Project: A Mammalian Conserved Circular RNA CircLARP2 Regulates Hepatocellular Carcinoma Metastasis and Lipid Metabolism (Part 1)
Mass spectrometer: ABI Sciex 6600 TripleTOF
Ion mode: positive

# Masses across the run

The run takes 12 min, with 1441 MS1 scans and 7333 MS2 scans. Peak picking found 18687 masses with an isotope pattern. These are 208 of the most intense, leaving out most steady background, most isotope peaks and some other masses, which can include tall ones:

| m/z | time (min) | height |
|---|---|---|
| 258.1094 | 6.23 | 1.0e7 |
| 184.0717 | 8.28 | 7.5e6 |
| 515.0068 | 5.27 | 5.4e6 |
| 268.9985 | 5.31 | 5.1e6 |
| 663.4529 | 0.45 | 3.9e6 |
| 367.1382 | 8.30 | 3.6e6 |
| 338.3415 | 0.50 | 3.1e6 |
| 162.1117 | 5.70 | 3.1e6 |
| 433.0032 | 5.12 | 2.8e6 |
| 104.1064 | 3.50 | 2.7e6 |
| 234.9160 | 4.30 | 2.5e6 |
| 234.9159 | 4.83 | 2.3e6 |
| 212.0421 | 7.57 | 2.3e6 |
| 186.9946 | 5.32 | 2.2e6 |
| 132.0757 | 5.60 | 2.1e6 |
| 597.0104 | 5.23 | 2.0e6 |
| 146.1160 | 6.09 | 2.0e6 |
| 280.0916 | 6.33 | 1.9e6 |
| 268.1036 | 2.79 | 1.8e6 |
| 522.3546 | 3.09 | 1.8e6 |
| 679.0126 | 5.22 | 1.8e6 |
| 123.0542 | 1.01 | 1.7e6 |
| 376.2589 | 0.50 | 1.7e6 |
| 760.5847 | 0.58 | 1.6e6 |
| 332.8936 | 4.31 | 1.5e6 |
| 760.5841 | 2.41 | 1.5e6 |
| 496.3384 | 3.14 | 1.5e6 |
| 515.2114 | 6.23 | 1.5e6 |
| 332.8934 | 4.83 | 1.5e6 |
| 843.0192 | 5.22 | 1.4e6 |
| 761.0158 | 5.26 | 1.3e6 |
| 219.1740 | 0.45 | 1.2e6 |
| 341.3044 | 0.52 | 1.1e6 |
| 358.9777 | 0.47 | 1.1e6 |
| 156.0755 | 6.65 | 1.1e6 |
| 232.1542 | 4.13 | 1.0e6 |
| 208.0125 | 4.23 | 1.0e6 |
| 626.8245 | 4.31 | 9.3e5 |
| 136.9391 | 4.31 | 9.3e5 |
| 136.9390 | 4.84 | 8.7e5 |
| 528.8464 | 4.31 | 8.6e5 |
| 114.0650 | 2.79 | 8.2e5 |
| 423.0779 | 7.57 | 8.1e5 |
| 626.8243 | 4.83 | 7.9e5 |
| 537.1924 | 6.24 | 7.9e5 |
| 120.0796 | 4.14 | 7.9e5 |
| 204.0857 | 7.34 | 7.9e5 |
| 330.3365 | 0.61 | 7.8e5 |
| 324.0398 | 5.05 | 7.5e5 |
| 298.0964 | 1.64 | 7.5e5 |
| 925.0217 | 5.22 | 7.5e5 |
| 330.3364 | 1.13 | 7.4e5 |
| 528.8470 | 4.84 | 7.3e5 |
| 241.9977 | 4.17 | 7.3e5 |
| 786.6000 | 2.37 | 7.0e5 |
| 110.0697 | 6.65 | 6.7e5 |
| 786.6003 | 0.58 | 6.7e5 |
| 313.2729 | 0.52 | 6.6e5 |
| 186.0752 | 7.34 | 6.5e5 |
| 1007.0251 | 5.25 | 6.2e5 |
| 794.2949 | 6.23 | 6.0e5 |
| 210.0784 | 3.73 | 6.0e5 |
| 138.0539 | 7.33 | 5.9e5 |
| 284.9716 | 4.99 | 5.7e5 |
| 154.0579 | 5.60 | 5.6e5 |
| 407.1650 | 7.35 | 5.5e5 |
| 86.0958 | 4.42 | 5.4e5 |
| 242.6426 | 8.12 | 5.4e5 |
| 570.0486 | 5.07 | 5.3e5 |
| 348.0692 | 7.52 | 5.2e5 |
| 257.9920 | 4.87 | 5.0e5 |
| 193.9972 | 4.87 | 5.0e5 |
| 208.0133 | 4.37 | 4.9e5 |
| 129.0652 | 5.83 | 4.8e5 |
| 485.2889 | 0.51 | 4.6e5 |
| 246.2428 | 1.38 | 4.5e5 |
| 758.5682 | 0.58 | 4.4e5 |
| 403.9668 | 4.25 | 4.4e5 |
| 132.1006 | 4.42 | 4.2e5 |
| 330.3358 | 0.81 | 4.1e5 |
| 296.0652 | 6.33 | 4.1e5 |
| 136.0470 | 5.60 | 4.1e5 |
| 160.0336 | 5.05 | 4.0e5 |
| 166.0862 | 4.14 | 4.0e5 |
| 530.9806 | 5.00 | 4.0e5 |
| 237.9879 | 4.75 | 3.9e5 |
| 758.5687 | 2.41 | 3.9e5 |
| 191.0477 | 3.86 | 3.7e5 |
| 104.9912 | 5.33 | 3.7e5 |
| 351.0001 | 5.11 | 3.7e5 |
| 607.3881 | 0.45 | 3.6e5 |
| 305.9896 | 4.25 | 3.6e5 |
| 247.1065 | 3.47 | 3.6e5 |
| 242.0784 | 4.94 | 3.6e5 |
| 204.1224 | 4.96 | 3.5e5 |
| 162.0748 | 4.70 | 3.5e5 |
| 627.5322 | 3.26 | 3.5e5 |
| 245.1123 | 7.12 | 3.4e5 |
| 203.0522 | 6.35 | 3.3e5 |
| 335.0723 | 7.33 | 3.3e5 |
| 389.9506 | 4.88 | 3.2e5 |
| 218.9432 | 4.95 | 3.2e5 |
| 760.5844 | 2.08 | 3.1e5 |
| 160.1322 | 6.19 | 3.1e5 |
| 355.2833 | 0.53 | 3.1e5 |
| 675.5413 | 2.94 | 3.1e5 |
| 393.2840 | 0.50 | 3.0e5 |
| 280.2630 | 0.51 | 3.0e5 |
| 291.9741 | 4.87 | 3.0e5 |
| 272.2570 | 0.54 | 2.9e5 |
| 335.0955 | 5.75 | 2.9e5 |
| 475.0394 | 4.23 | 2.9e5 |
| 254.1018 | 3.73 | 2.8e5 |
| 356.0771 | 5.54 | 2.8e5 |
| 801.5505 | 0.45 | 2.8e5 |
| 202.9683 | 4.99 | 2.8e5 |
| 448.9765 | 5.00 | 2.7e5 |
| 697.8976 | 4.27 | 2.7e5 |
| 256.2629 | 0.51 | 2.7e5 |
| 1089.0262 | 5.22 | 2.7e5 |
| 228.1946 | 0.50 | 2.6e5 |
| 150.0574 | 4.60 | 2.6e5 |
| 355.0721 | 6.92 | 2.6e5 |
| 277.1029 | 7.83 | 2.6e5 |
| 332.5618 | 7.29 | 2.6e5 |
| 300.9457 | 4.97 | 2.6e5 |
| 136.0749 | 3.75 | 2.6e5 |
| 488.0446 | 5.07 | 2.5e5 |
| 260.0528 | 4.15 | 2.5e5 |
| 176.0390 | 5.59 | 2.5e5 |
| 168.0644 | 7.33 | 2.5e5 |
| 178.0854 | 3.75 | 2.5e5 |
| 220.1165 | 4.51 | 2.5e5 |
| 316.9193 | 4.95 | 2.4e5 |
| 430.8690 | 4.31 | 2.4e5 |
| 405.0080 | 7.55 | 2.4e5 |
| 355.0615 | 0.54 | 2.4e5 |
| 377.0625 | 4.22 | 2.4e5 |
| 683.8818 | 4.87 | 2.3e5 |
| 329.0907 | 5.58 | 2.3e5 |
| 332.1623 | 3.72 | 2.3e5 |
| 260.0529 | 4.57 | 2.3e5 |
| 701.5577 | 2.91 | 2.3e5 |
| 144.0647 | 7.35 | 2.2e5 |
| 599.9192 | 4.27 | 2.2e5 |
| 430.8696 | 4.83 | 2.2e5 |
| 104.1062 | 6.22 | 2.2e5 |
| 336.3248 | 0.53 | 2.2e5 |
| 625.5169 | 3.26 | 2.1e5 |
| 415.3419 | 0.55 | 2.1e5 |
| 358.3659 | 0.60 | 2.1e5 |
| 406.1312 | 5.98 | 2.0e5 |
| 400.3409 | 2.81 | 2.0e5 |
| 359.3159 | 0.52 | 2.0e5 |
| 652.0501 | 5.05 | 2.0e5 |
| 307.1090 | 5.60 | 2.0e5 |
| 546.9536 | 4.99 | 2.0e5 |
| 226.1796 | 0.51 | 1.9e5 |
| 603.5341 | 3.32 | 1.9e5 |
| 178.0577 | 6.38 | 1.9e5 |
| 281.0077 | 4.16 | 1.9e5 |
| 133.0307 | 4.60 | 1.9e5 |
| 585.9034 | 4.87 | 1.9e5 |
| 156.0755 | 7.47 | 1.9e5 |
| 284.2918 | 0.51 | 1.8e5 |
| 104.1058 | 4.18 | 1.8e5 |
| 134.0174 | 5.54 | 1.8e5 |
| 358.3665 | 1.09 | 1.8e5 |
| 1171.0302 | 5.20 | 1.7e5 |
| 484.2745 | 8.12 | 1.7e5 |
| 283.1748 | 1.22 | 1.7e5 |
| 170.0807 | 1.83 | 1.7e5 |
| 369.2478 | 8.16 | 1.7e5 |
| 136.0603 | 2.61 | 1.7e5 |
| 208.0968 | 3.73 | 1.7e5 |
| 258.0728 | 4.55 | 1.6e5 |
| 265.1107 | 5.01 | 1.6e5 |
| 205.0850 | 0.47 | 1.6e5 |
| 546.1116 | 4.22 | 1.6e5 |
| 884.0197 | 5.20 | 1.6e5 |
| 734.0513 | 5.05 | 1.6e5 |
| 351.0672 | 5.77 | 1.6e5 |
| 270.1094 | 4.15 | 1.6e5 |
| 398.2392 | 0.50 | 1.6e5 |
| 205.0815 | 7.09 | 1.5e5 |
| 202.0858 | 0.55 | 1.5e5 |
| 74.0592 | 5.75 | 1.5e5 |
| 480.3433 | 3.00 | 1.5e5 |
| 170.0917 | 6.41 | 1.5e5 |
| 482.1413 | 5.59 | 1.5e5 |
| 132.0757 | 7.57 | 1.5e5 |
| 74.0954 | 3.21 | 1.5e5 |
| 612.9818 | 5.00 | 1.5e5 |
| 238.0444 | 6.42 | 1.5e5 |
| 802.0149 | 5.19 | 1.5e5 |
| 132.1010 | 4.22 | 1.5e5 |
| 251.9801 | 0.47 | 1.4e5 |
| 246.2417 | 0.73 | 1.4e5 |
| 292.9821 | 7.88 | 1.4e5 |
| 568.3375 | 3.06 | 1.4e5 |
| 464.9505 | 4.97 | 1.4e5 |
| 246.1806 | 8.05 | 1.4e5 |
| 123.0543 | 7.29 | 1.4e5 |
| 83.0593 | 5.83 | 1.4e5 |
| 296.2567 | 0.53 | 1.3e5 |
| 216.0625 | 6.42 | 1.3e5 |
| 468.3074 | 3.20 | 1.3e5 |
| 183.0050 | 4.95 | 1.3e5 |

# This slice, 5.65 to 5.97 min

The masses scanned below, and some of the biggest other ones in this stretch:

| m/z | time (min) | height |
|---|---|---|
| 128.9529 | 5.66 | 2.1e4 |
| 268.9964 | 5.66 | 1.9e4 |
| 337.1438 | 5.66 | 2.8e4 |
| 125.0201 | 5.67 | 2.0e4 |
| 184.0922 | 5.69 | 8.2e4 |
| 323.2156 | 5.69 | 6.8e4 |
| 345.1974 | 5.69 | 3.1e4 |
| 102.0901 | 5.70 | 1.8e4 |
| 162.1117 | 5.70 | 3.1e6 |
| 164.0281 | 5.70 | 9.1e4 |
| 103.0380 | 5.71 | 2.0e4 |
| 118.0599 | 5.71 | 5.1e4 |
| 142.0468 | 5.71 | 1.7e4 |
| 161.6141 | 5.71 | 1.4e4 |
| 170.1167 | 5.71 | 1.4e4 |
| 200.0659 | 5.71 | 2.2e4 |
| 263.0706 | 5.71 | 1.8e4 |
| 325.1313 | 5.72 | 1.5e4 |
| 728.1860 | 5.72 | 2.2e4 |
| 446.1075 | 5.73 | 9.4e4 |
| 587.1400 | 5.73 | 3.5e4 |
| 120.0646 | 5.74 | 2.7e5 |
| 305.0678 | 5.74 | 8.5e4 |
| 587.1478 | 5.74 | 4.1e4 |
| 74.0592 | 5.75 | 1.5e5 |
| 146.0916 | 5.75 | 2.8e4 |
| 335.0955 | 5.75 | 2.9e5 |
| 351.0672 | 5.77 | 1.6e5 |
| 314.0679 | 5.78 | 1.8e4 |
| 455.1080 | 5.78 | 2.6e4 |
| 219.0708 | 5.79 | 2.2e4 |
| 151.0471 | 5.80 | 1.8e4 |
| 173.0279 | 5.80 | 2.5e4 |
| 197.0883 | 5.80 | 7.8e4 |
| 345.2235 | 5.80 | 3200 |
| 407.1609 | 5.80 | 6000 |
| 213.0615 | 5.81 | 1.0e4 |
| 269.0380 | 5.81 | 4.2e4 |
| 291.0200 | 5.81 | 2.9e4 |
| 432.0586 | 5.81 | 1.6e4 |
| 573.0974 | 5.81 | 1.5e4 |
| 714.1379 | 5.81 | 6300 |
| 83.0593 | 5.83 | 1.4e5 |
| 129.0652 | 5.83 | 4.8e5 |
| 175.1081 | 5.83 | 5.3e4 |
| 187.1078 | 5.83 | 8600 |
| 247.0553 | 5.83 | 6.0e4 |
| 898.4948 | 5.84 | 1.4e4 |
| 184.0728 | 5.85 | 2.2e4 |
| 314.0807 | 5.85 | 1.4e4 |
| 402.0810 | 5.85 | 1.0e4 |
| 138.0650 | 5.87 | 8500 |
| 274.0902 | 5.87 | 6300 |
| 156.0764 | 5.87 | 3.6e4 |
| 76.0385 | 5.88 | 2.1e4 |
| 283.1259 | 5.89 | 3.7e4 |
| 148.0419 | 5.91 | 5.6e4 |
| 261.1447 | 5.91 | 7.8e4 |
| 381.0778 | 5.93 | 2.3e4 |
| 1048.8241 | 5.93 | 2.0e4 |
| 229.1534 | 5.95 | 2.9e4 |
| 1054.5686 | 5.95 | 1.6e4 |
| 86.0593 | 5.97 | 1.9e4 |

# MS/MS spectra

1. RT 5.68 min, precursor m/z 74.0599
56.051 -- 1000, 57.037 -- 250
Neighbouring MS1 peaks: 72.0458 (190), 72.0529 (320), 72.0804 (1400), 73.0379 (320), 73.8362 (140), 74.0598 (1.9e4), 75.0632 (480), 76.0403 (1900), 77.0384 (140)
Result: Ion C3H8NO+, likely [M+H]+ of C3H7NO; structure open.
Structure candidates for C3H7NO [M+H]+, most likely first: Aminoacetone, CC(=O)CN, p=0.32; none of these, p=0.68
Annotated peaks: 56.051 C3H6N+

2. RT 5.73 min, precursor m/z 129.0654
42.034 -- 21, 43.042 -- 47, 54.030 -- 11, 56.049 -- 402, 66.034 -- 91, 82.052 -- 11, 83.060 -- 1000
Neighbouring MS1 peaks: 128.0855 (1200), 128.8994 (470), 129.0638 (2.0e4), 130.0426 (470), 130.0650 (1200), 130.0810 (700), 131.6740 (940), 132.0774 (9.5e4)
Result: Tentatively 2-Amino-4-cyanobutanoic acid, N#CCCC(N)C(=O)O (C5H8N2O2, [M+H]+). Class: Carboxylic acids and derivatives.
Structure candidates for C5H8N2O2 [M+H]+, most likely first: 2-Amino-4-cyanobutanoic acid, N#CCCC(N)C(=O)O, p=0.68; 1,2,3,4-tetrahydropyridazine-3-carboxylic acid, O=C(O)C1CC=CNN1, p=0.07; 1,2,3,6-tetrahydropyrazine-2-carboxylic acid, O=C(O)C1CN=CCN1, p=0.07; none of these, p=0.18
Annotated peaks: 56.049 C3H6N+; 66.034 C4H4N+; 83.060 C4H7N2+

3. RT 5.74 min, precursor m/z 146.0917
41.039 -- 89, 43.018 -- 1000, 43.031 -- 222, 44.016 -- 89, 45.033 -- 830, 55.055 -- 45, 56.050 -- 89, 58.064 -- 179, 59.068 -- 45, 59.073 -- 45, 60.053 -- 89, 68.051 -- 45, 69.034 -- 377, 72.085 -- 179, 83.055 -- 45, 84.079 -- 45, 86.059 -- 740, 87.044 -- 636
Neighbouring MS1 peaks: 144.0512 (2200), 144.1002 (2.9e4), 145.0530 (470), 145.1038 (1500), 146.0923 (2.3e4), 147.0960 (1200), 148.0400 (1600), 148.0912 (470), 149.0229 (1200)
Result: Level 2: 4-guanidinobutanoic acid | C5H11N3O2 | [M+H]+ | NC(N)=NCCCC(=O)O. Belongs to Organic acids and derivatives > Carboxylic acids and derivatives.
Annotated peaks: 41.039 C3H5+; 43.018 C2H3O+; 45.033 C2H5O+; 56.050 C3H6N+; 58.064 C3H8N+; 69.034 C4H5O+; 86.059 C4H8NO+; 87.044 C4H7O2+

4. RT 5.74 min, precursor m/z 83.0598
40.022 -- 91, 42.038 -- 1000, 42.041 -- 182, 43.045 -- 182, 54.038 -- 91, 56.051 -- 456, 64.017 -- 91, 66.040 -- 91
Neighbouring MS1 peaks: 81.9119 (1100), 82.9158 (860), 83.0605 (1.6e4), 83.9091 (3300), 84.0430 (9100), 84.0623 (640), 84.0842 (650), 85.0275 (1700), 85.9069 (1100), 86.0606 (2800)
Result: Appears at about the same time as scan 2, which has this ion among its fragments, so it may be a piece formed before the scan. From this scan alone: The ion is C4H7N2+. May be an in-source fragment. Much of the strong signal is not assigned to this ion.

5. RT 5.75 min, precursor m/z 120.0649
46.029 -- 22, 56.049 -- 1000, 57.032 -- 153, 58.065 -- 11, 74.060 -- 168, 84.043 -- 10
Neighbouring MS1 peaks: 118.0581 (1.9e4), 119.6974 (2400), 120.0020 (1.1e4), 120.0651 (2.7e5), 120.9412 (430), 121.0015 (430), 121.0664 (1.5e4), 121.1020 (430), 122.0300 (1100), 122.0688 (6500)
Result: Ion C4H10NO3+, likely [M+H]+ of C4H9NO3; structure open. Class: Carboxylic acids and derivatives.
Structure candidates for C4H9NO3 [M+H]+, most likely first: threonine, CC(O)C(N)C(=O)O, p=0.49; N-(1,1-dihydroxypropan-2-yl)formamide, CC(NC=O)C(O)O, p=0.04; N-(1,2-dihydroxypropyl)formamide, CC(O)C(O)NC=O, p=0.03; none of these, p=0.44
Annotated peaks: 56.049 C3H6N+; 57.032 C3H5O+; 74.060 C3H8NO+

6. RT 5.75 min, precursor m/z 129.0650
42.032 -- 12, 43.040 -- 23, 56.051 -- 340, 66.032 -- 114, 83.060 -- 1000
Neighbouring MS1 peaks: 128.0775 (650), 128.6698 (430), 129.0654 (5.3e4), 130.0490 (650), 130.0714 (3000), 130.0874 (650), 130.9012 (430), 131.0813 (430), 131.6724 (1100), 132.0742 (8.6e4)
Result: Tentatively 2-Amino-4-cyanobutanoic acid, N#CCCC(N)C(=O)O (C5H8N2O2, [M+H]+). Class: Carboxylic acids and derivatives.
Structure candidates for C5H8N2O2 [M+H]+, most likely first: 2-Amino-4-cyanobutanoic acid, N#CCCC(N)C(=O)O, p=0.68; 1,2,3,4-tetrahydropyridazine-3-carboxylic acid, O=C(O)C1CC=CNN1, p=0.07; 1,2,3,6-tetrahydropyrazine-2-carboxylic acid, O=C(O)C1CN=CCN1, p=0.07; none of these, p=0.18
Annotated peaks: 56.051 C3H6N+; 83.060 C4H7N2+

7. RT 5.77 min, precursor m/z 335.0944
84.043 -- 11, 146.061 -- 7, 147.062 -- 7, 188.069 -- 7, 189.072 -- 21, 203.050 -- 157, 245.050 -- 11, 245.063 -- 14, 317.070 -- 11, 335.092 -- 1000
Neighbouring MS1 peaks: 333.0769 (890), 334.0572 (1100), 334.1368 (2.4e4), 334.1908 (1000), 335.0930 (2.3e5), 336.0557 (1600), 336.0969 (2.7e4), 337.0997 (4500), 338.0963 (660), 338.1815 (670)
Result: The ion is C11H20NaO10+. A better scan would help confirm this.

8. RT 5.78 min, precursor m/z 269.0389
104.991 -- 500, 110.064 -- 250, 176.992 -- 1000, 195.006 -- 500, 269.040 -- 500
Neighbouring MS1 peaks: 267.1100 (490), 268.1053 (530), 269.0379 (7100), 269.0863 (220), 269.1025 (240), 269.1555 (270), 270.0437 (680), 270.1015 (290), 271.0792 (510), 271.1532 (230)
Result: Tentative composition C6H15NaO8P+.
Annotated peaks: 176.992 C3H7NaO5P+; 195.006 C5H8O6P+; 269.040 C6H15NaO8P+ (precursor)

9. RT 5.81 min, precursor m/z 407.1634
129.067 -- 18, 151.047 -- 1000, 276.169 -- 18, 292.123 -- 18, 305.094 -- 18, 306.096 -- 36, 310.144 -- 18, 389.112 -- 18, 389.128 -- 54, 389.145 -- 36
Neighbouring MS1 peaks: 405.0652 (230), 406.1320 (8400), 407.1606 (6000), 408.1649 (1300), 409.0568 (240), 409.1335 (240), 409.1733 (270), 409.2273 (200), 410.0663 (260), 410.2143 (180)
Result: Tentative formulas, best first: C20H27N2O5S+ 0.23.

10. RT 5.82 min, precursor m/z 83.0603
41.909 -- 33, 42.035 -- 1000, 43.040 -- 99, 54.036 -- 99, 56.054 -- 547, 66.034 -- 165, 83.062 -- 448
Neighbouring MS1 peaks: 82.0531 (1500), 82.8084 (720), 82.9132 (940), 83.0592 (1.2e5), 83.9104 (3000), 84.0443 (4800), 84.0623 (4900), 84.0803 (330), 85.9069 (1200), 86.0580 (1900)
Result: Appears at about the same time as scan 2, whose fragments include this mass, so it may be a piece broken off in the ion source. Going by this scan only: The ion is C4H7N2+. May be an in-source fragment.
Annotated peaks: 42.035 C2H4N+; 66.034 C4H4N+; 83.062 C4H7N2+ (precursor)

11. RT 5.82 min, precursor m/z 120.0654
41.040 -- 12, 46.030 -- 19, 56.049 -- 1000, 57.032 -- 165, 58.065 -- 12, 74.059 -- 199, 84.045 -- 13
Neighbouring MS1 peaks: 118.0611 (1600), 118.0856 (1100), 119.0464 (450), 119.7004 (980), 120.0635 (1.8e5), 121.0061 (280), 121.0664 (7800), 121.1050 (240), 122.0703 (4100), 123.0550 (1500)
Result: Ion C4H10NO3+, likely [M+H]+ of C4H9NO3; structure open. Class: Carboxylic acids and derivatives.
Structure candidates for C4H9NO3 [M+H]+, most likely first: threonine, CC(O)C(N)C(=O)O, p=0.49; N-(1,1-dihydroxypropan-2-yl)formamide, CC(NC=O)C(O)O, p=0.04; N-(1,2-dihydroxypropyl)formamide, CC(O)C(O)NC=O, p=0.03; none of these, p=0.44
Annotated peaks: 56.049 C3H6N+; 57.032 C3H5O+; 74.059 C3H8NO+

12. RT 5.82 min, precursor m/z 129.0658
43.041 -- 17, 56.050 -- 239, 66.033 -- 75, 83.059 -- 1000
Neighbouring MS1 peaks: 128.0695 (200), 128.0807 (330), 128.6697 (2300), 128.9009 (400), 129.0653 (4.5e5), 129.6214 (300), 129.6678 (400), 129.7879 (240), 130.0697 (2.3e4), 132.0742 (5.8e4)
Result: The ion is C5H9N2O2+. Class: Carboxylic acids and derivatives.
Annotated peaks: 56.050 C3H6N+; 66.033 C4H4N+; 83.059 C4H7N2+

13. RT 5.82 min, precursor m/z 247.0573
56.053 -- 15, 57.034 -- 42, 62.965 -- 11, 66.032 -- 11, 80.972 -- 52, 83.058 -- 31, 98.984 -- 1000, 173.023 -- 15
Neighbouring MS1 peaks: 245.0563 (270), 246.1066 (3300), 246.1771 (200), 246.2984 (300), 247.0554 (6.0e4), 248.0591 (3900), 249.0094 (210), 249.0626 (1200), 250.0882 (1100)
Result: Comes out with scan 8, and the two masses fit one molecule, C6H15O8P, as [M+Na]+ there and [M+H]+ here. So this ion is probably C6H16O8P+.
Structure candidates for C6H15O8P [M+H]+, most likely first: glycero-3-phospho-(1'-glycerol), O=P(O)(OCC(O)CO)OCC(O)CO, p=0.22; O=P(O)(OCC(O)CO)OC(CO)CO, p=0.05; none of these, p=0.73
Annotated peaks: 57.034 C3H5O+; 98.984 H4O4P+

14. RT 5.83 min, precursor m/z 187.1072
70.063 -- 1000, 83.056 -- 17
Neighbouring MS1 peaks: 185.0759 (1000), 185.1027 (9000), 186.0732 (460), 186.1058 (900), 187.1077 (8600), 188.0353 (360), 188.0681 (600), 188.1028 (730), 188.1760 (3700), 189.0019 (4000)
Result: The ion is C8H15N2O3+. A better scan would help confirm this.

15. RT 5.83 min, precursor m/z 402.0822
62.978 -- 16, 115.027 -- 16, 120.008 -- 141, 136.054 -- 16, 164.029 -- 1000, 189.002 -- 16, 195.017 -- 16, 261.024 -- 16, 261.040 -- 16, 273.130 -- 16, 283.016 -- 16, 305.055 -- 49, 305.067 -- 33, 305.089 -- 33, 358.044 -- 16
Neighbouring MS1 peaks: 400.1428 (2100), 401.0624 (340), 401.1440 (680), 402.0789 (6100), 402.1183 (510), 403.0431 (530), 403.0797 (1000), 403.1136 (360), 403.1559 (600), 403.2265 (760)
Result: Tentative formulas, best first: C16H20NO9S+ 0.13.

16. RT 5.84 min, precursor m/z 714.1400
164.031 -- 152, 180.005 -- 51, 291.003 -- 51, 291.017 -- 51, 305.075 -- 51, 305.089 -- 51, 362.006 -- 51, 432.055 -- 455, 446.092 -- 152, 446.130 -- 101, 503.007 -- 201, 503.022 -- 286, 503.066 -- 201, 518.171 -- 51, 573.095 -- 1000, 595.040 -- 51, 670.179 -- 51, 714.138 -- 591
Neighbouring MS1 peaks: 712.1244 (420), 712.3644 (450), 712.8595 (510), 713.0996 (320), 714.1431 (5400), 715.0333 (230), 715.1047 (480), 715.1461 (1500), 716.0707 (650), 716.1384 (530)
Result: Tentative formulas, best first: C31H28N3O17+ 0.10.

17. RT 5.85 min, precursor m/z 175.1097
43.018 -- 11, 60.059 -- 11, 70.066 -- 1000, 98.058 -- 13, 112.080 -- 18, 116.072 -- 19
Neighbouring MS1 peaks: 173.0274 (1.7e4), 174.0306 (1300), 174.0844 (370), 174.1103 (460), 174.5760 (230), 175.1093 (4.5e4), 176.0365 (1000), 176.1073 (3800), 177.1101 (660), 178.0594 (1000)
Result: The ion is C7H15N2O3+. Class: Carboxylic acids and derivatives.
Structure candidates, most likely first: N-acetylproline, CC(=O)N1CCCC1C(=O)O as [M+NH4]+, p=0.21; N-Alpha-Acetyl-Ornithine, CC(=O)NC(CCCN)C(=O)O as [M+H]+, p=0.07; none of these, p=0.72
Annotated peaks: 70.066 C4H8N+

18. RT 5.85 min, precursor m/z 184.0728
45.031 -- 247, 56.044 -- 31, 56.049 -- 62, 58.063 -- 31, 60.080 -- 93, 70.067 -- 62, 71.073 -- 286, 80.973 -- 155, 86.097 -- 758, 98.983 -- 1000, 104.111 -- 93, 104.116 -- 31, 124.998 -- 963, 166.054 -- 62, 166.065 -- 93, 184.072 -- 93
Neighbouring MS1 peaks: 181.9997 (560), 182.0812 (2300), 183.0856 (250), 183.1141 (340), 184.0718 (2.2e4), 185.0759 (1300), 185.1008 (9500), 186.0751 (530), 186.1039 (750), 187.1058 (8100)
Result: The ion is C5H15NO4P+.
Annotated peaks: 56.049 C3H6N+; 60.080 C3H10N+; 80.973 H2O3P+; 86.097 C5H12N+; 98.983 H4O4P+; 124.998 C2H6O4P+; 184.072 C5H15NO4P+ (precursor)

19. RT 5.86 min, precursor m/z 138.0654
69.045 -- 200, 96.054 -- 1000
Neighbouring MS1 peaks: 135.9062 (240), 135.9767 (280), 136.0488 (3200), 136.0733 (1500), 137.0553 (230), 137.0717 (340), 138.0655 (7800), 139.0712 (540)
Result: The ion is C6H8N3O+. Another ion of the same compound would help confirm this. Much of the strong signal is not assigned to this ion.

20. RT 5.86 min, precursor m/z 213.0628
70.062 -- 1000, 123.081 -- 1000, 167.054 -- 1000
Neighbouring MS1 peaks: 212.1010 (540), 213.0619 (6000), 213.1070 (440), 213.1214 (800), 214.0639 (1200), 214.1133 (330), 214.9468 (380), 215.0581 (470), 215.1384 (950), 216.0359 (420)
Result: Tentative composition C7H14KN2O3+. Another ion of the same compound would help confirm this.

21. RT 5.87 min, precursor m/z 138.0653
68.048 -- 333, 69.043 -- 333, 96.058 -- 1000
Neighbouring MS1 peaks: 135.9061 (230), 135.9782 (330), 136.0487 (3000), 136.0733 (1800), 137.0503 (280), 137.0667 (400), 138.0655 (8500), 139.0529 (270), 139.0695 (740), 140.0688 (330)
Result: Tentative composition C6H8N3O+. Another ion of the same compound would help confirm this.

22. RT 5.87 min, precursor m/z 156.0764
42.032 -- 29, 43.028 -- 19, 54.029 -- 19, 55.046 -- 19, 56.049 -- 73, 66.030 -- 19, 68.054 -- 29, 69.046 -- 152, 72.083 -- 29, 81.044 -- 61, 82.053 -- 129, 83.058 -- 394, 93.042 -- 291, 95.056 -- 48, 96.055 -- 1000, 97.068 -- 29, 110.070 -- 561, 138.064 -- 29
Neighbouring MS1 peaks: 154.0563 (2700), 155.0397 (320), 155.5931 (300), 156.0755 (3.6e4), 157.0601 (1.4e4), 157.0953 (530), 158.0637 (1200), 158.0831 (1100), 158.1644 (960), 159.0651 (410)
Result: Ion C6H10N3O2+, likely [M+H]+ of C6H9N3O2; structure open.
Annotated peaks: 56.049 C3H6N+; 69.046 C3H5N2+; 81.044 C4H5N2+; 96.055 C4H6N3+; 110.070 C5H8N3+

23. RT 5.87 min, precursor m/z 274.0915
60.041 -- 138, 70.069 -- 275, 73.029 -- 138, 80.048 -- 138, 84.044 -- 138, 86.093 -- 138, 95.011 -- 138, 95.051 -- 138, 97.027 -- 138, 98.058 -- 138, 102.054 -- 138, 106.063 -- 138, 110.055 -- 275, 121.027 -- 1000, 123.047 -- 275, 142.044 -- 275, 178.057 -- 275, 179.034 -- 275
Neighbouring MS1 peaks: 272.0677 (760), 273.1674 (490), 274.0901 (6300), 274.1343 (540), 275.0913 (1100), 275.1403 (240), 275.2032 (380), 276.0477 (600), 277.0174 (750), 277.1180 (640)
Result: Tentative composition C11H16NO7+. The call may need more than this one scan. Much of the strong signal is not assigned to this ion.

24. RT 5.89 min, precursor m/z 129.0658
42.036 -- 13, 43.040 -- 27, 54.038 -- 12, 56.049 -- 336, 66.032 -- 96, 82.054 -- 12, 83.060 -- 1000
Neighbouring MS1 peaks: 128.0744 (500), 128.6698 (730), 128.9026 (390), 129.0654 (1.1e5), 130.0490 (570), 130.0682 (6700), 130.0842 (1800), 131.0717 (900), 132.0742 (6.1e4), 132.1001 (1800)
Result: The ion is C5H9N2O2+. Class: Carboxylic acids and derivatives.
Annotated peaks: 56.049 C3H6N+; 83.060 C4H7N2+

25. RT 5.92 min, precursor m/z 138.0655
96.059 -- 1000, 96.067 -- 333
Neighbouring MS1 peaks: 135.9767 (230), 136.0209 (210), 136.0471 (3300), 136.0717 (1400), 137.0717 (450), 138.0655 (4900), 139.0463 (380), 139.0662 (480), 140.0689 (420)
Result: The ion is C6H8N3O+. Another ion of the same compound would help confirm this. Much of the strong signal is not assigned to this ion.

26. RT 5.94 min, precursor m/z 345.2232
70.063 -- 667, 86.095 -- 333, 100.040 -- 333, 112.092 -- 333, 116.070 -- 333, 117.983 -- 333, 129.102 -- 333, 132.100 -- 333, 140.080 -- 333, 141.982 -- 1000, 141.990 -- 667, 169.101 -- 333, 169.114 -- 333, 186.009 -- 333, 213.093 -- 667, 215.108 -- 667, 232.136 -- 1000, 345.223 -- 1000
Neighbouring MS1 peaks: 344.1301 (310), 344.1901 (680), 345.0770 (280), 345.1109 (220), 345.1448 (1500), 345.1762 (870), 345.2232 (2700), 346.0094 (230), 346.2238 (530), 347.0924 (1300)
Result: Tentative composition C14H29N6O4+. Much of the strong signal is not assigned to this ion. The spectrum may be mixed.

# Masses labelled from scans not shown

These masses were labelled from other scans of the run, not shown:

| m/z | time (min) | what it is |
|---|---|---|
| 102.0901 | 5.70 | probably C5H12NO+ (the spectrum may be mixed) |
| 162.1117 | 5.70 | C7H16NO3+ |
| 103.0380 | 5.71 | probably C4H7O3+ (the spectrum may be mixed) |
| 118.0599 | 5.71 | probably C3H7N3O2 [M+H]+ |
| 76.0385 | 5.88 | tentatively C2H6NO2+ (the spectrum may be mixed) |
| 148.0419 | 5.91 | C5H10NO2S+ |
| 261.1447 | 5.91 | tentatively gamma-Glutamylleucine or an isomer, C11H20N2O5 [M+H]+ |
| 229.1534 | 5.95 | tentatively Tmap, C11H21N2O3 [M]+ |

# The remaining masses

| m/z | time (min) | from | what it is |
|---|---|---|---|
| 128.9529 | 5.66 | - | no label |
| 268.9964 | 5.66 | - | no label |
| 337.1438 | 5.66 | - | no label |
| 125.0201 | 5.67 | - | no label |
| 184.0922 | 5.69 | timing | probably [M+Na]+ of the molecule that gives 162.1117 (C7H15NO3) |
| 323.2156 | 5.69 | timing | probably [2M+H]+ of the molecule that gives 162.1117 (C7H15NO3) |
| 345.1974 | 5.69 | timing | probably [2M+Na]+ of the molecule that gives 162.1117 (C7H15NO3) |
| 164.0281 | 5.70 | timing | probably [M+2Na-H]+ of the molecule that gives 120.0646 (C4H9NO3) |
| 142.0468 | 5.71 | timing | probably [M+Na]+ of the molecule that gives 120.0646 (C4H9NO3) |
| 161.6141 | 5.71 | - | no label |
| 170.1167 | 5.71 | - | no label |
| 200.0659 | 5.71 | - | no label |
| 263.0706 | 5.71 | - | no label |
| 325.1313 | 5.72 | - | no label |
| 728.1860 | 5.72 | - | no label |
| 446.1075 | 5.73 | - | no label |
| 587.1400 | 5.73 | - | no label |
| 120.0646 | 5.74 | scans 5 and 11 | probably C4H9NO3 [M+H]+ |
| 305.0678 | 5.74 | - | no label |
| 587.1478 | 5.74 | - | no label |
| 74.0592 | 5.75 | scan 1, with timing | C3H8NO+, probably an in-source fragment of the molecule that gives 120.0646 (C4H9NO3) |
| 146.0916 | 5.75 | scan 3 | putatively 4-guanidinobutanoic acid, C5H11N3O2 [M+H]+ |
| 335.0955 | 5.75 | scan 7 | probably C11H20NaO10+ |
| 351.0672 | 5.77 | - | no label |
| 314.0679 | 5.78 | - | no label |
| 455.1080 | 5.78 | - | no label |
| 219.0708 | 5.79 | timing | probably [M+2Na-H]+ of the molecule that gives 213.0615 (tentatively C7H14N2O3) |
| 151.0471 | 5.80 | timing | probably [M+Na]+ of the molecule that gives 129.0652 (tentatively 2-Amino-4-cyanobutanoic acid) |
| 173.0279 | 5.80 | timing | probably [M+2Na-H]+ of the molecule that gives 129.0652 (tentatively 2-Amino-4-cyanobutanoic acid) |
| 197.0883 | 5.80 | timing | probably [M+Na]+ of the molecule that gives 213.0615 (tentatively C7H14N2O3) |
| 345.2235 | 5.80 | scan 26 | tentatively C14H29N6O4+ (the spectrum may be mixed) |
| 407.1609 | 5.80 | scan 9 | no label |
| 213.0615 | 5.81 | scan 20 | tentatively C7H14KN2O3+, which with 197.0883 and 219.0708 fits [M+K]+ of C7H14N2O3 |
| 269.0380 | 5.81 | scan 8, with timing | probably [M+Na]+ of the molecule that gives 247.0553 (C6H15O8P) |
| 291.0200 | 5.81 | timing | probably [M+2Na-H]+ of the molecule that gives 247.0553 (C6H15O8P) |
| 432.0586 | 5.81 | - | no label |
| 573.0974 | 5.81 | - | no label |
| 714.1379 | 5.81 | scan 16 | no label |
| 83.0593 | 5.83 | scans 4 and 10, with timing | C4H7N2+, probably an in-source fragment of the molecule that gives 129.0652 (tentatively 2-Amino-4-cyanobutanoic acid) |
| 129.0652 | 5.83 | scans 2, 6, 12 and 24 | tentatively 2-Amino-4-cyanobutanoic acid, C5H8N2O2 [M+H]+ |
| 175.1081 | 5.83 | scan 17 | C7H15N2O3+ |
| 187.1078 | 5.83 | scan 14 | probably C8H15N2O3+ |
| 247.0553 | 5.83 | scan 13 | C6H16O8P+, which with 269.0380 and 291.0200 fits [M+H]+ of C6H15O8P |
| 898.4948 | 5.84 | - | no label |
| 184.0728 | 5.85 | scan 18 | C5H15NO4P+ |
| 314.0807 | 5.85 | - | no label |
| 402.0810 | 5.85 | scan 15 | no label |
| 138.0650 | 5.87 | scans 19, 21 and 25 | probably C6H8N3O+ (the spectrum may be mixed) |
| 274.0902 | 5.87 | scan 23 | tentatively C11H16NO7+ (the spectrum may be mixed) |
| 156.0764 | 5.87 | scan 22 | probably C6H9N3O2 [M+H]+ |
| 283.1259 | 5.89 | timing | probably [M+Na]+ of the molecule that gives 261.1447 (tentatively gamma-Glutamylleucine or an isomer) |
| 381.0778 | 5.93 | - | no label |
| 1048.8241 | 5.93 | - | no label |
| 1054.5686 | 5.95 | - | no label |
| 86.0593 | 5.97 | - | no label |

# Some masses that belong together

- At 5.70 min, 4 masses probably come from one molecule, C7H15NO3: 162.1117 [M+H]+, 184.0922 [M+Na]+, 323.2156 [2M+H]+ and 345.1974 [2M+Na]+.
- At 5.74 min, 4 masses probably come from one molecule, C4H9NO3: 120.0646 [M+H]+, 142.0468 [M+Na]+, 164.0281 [M+2Na-H]+ and 74.0592 fragment.
- At 5.81 min, 3 masses probably come from one molecule, C7H14N2O3: 213.0615 [M+K]+, 197.0883 [M+Na]+ and 219.0708 [M+2Na-H]+.
- At 5.83 min, 4 masses probably come from one molecule, tentatively 2-Amino-4-cyanobutanoic acid (C5H8N2O2): 129.0652 [M+H]+, 151.0471 [M+Na]+, 173.0279 [M+2Na-H]+ and 83.0593 fragment.
- At 5.83 min, 3 masses probably come from one molecule, C6H15O8P: 247.0553 [M+H]+, 269.0380 [M+Na]+ and 291.0200 [M+2Na-H]+.
- At 5.91 min, 2 masses probably come from one molecule, tentatively gamma-Glutamylleucine or an isomer (C11H20N2O5): 261.1447 [M+H]+ and 283.1259 [M+Na]+.